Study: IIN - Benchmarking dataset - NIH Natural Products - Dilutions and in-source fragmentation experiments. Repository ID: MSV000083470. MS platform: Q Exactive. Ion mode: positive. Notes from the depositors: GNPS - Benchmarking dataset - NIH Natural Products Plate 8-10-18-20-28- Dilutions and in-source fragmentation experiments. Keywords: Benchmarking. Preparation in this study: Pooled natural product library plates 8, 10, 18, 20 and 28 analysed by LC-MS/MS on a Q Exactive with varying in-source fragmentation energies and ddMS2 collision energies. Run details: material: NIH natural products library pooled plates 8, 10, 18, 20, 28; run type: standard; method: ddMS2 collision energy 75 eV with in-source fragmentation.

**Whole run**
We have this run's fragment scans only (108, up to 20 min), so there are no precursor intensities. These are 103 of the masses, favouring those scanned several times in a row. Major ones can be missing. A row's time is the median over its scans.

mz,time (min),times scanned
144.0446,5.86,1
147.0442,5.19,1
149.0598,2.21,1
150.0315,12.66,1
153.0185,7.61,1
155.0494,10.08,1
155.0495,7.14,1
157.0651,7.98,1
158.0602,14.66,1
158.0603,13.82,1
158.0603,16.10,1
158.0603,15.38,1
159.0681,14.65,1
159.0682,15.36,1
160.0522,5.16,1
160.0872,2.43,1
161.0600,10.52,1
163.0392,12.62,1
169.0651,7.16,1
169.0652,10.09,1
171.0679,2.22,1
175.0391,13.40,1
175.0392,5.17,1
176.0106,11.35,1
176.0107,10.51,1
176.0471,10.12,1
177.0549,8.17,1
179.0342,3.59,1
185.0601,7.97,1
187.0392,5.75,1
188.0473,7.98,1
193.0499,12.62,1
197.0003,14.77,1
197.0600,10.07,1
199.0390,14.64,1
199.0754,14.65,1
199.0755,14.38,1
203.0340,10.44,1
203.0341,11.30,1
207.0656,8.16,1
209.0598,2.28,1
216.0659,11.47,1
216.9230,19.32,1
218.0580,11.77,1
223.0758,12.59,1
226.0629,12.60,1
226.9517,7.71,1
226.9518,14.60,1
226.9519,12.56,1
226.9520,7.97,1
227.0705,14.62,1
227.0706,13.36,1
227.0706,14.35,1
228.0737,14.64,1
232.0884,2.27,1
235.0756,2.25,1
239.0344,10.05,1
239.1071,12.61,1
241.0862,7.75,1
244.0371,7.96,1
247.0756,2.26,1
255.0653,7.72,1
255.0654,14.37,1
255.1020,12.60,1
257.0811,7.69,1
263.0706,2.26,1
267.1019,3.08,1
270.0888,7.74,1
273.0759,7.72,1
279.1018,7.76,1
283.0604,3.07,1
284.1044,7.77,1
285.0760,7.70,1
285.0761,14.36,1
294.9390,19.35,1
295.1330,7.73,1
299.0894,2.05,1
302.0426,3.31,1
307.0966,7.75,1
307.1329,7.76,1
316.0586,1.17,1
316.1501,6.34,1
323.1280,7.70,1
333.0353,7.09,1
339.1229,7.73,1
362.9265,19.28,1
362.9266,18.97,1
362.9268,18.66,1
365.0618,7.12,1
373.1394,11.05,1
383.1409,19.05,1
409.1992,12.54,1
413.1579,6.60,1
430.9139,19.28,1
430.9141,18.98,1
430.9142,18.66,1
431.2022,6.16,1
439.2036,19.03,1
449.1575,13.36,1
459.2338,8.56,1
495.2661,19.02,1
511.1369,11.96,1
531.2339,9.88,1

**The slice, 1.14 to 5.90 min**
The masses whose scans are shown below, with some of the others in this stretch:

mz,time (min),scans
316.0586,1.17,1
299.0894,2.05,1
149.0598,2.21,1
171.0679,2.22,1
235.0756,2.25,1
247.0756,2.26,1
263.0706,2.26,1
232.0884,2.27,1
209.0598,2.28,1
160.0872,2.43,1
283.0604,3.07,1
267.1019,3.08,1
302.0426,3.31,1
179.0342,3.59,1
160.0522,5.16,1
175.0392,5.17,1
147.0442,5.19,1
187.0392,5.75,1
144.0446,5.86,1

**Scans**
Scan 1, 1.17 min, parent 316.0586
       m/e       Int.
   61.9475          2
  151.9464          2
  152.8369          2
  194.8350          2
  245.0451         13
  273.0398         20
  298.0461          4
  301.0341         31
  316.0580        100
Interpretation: Formula candidates: C12H15NO7P+ 0.78. Top candidate: [M+H]+ of C12H14NO7P.

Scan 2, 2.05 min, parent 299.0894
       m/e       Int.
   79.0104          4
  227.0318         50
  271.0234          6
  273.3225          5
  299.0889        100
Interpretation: Best ion formula, uncertain: C15H16NaO5+.
Peak formulas, by exact mass: 227.0318 C11H8NaO4+ (C4H8O lost) | 299.0889 C15H16NaO5+ (precursor)

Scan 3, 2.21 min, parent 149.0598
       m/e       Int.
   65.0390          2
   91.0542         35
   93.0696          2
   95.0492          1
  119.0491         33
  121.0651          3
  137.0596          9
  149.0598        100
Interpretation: Ion formula C9H9O2+; adduct and structure open.
Peak formulas, by exact mass: 65.0390 C5H5+ (C4H4O2 lost) | 91.0542 C7H7+ (C2H2O2 lost) | 93.0696 C7H9+ (C2O2 lost) | 95.0492 C6H7O+ (C3H2O lost) | 119.0491 C8H7O+ (CH2O lost) | 121.0651 C8H9O+ (CO lost) | 149.0598 C9H9O2+ (precursor)

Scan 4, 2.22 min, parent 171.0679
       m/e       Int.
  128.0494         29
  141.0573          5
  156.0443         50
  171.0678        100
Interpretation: Probably not a sample metabolite as such: calcium adduct ion, CaC5H13N3O+.

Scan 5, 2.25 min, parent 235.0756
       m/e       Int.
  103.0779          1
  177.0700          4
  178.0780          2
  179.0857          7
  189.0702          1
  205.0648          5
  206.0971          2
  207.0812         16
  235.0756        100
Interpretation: Ion formula C16H11O2+; adduct and structure open.
Structure candidates for C16H10O2 [M+H]+, most likely first: anthracene-9,10-dialdehyde, O=Cc1c2ccccc2c(C=O)c2ccccc12: 0.33 | phenanthro[9,10-b]furan-3-one, O=C1COc2c1c1ccccc1c1ccccc21: 0.24 | 2-anthracen-9-yl-2-oxoacetaldehyde, O=CC(=O)c1c2ccccc2cc2ccccc12: 0.10 | 1H-phenanthro[9,10-c]furan-3-one, O=C1OCc2c1c1ccccc1c1ccccc21: 0.09 | anthracene-2,3-dialdehyde, O=Cc1cc2cc3ccccc3cc2cc1C=O: 0.09 | not listed: 0.15
Peak formulas, by exact mass: 177.0700 C14H9+ (C2H2O2 lost) | 178.0780 C14H10+• | 179.0857 C14H11+ (C2O2 lost) | 189.0702 C15H9+ (CH2O2 lost) | 205.0648 C15H9O+ (CH2O lost) | 207.0812 C15H11O+ (CO lost) | 235.0756 C16H11O2+ (precursor)

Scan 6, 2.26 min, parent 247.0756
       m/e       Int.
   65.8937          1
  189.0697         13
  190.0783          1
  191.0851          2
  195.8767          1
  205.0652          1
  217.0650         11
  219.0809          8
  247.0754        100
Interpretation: Ion formula C17H11O2+; adduct and structure open.
Peak formulas, by exact mass: 189.0697 C15H9+ (C2H2O2 lost) | 191.0851 C15H11+ (C2O2 lost) | 205.0652 C15H9O+ (C2H2O lost) | 217.0650 C16H9O+ (CH2O lost) | 219.0809 C16H11O+ (CO lost) | 247.0754 C17H11O2+ (precursor)

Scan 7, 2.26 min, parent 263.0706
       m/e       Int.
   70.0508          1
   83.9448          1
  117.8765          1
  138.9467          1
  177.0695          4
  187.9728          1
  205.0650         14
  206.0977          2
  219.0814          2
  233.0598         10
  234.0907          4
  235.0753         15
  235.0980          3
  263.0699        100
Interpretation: Ion formula C17H11O3+; adduct and structure open.
Peak formulas, by exact mass: 177.0695 C14H9+ (C3H2O3 lost) | 205.0650 C15H9O+ (C2H2O2 lost) | 233.0598 C16H9O2+ (CH2O lost) | 235.0753 C16H11O2+ (CO lost) | 263.0699 C17H11O3+ (precursor)

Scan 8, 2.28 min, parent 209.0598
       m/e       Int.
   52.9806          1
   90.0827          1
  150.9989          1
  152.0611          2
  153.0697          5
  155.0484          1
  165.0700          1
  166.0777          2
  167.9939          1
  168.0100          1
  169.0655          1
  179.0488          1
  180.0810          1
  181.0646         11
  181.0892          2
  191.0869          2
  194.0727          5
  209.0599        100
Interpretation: Likely formula C14H8O2 ([M+H]+, ion C14H9O2+).
Structure candidates for C14H8O2 [M+H]+, most likely first: Phenanthrenequinone, O=C1C(=O)c2ccccc2-c2ccccc21: 0.34 | 3,4-Phenanthrenedione, O=C1C=Cc2ccc3ccccc3c2C1=O: 0.05 | not listed: 0.61
Peak formulas, by exact mass: 152.0611 C12H8+• | 153.0697 C12H9+ (C2O2 lost) | 155.0484 C11H7O+ (C3H2O lost) | 165.0700 C13H9+ (CO2 lost) | 179.0488 C13H7O+ (CH2O lost) | 181.0646 C13H9O+ (CO lost) | 209.0599 C14H9O2+ (precursor)

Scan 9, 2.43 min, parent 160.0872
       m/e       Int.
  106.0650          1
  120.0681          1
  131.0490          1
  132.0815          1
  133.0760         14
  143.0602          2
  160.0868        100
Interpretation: Likely formula C9H9N3 ([M+H]+, ion C9H10N3+).
Peak formulas, by exact mass: 106.0650 C7H8N+ (C2H2N2 lost) | 133.0760 C8H9N2+ (HCN lost) | 143.0602 C9H7N2+ (NH3 lost) | 160.0868 C9H10N3+ (precursor)

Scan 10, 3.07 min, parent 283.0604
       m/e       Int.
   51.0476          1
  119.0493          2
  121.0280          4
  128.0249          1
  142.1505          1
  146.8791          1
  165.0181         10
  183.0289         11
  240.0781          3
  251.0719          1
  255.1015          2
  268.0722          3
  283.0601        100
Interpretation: Ion formula C16H11O5+; adduct and structure open.
Peak formulas, by exact mass: 119.0493 C8H7O+ | 121.0280 C7H5O2+ | 165.0181 C8H5O4+ | 183.0289 C8H7O5+ | 283.0601 C16H11O5+ (precursor)

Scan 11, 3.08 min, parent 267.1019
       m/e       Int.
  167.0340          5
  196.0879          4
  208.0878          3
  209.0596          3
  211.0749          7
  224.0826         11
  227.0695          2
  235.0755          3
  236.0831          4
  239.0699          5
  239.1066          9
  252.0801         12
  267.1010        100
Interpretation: Ion formula C17H15O3+; adduct and structure open.
Peak formulas, by exact mass: 196.0879 C14H12O+• | 208.0878 C15H12O+• | 209.0596 C14H9O2+ (C3H6O lost) | 211.0749 C14H11O2+ (C3H4O lost) | 224.0826 C15H12O2+• | 227.0695 C14H11O3+ (C3H4 lost) | 235.0755 C16H11O2+ (CH4O lost) | 236.0831 C16H12O2+• | 239.0699 C15H11O3+ (C2H4 lost) | 239.1066 C16H15O2+ (CO lost) | 267.1010 C17H15O3+ (precursor)

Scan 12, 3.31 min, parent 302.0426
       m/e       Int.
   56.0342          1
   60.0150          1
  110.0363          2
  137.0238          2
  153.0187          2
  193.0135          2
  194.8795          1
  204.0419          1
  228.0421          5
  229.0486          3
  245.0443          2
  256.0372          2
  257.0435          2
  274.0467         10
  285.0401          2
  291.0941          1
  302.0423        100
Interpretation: Losses from the precursor: CO to 274.0467, CH2O2 to 256.0372, C2H2O3 to 228.0421. Formula candidates: C11H13NO7P+ 0.72; C12H13ClNO6+ 0.13; C16H9NNaO4+ 0.08. Top candidate: [M+H]+ of C11H12NO7P. Under C11H13NO7P+: fragment formulas: 274.0467 C10H13NO6P+, 256.0372 C10H11NO5P+, 228.0421 C9H11NO4P+, 204.0419 C7H11NO4P+, 153.0187 C7H5O4+, 137.0238 C7H5O3+.

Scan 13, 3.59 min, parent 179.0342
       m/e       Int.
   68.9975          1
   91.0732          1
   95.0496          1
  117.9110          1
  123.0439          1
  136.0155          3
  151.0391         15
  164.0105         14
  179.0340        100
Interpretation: Ion formula C9H7O4+; adduct and structure open.
Peak formulas, by exact mass: 68.9975 C3HO2+ | 95.0496 C6H7O+ (C3O3 lost) | 123.0439 C7H7O2+ (C2O2 lost) | 136.0155 C7H4O3+• | 151.0391 C8H7O3+ (CO lost) | 179.0340 C9H7O4+ (precursor)

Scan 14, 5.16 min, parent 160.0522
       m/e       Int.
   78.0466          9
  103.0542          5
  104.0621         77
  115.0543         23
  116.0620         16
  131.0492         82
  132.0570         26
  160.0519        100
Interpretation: Losses from the precursor: CO to 132.0570, CO2 to 116.0620. Fragments with one fitting formula: 115.0543 C9H7+, 103.0542 C8H7+.

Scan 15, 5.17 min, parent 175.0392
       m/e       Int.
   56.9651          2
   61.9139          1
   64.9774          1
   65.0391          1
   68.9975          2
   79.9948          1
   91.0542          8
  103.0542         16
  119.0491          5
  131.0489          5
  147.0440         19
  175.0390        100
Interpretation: Ion formula C10H7O3+; adduct and structure open. Possibly formed in the source.
Peak formulas, by exact mass: 68.9975 C3HO2+ | 91.0542 C7H7+ (C3O3 lost) | 103.0542 C8H7+ (C2O3 lost) | 119.0491 C8H7O+ (C2O2 lost) | 131.0489 C9H7O+ (CO2 lost) | 147.0440 C9H7O2+ (CO lost) | 175.0390 C10H7O3+ (precursor)

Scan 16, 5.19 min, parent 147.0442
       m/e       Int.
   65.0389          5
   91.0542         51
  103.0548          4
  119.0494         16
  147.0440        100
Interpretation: Ion formula C9H7O2+; adduct and structure open.
Peak formulas, by exact mass: 65.0389 C5H5+ (C4H2O2 lost) | 91.0542 C7H7+ (C2O2 lost) | 103.0548 C8H7+ (CO2 lost) | 119.0494 C8H7O+ (CO lost) | 147.0440 C9H7O2+ (precursor)

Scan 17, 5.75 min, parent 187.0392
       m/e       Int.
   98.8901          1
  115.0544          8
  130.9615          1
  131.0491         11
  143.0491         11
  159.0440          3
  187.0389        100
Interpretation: Ion formula C11H7O3+; adduct and structure open. Class: Coumarins and derivatives.
Peak formulas, by exact mass: 115.0544 C9H7+ (C2O3 lost) | 131.0491 C9H7O+ (C2O2 lost) | 143.0491 C10H7O+ (CO2 lost) | 159.0440 C10H7O2+ (CO lost) | 187.0389 C11H7O3+ (precursor)

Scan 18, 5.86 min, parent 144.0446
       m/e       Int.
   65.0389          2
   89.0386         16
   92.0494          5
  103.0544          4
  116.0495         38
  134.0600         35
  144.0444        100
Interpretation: Ion formula C9H6NO+; adduct and structure open.
Peak formulas, by exact mass: 89.0386 C7H5+ (C2HNO lost) | 116.0495 C8H6N+ (CO lost) | 144.0444 C9H6NO+ (precursor)

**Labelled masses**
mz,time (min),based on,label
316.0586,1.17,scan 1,unknown
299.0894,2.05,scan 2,tentatively C15H16NaO5+
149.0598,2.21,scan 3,C9H9O2+
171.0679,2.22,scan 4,probably a calcium adduct ion
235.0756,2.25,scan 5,C16H11O2+
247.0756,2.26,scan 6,C17H11O2+
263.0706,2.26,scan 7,C17H11O3+
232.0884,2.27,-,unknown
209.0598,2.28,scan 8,probably C14H8O2 [M+H]+
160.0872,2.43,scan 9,probably C9H9N3 [M+H]+
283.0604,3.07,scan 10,C16H11O5+
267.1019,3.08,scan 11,C17H15O3+
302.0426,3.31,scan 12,unknown
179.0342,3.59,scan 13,C9H7O4+
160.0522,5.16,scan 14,unknown
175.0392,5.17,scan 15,probably C10H7O3+
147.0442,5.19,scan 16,C9H7O2+
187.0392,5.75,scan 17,C11H7O3+
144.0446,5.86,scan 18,C9H6NO+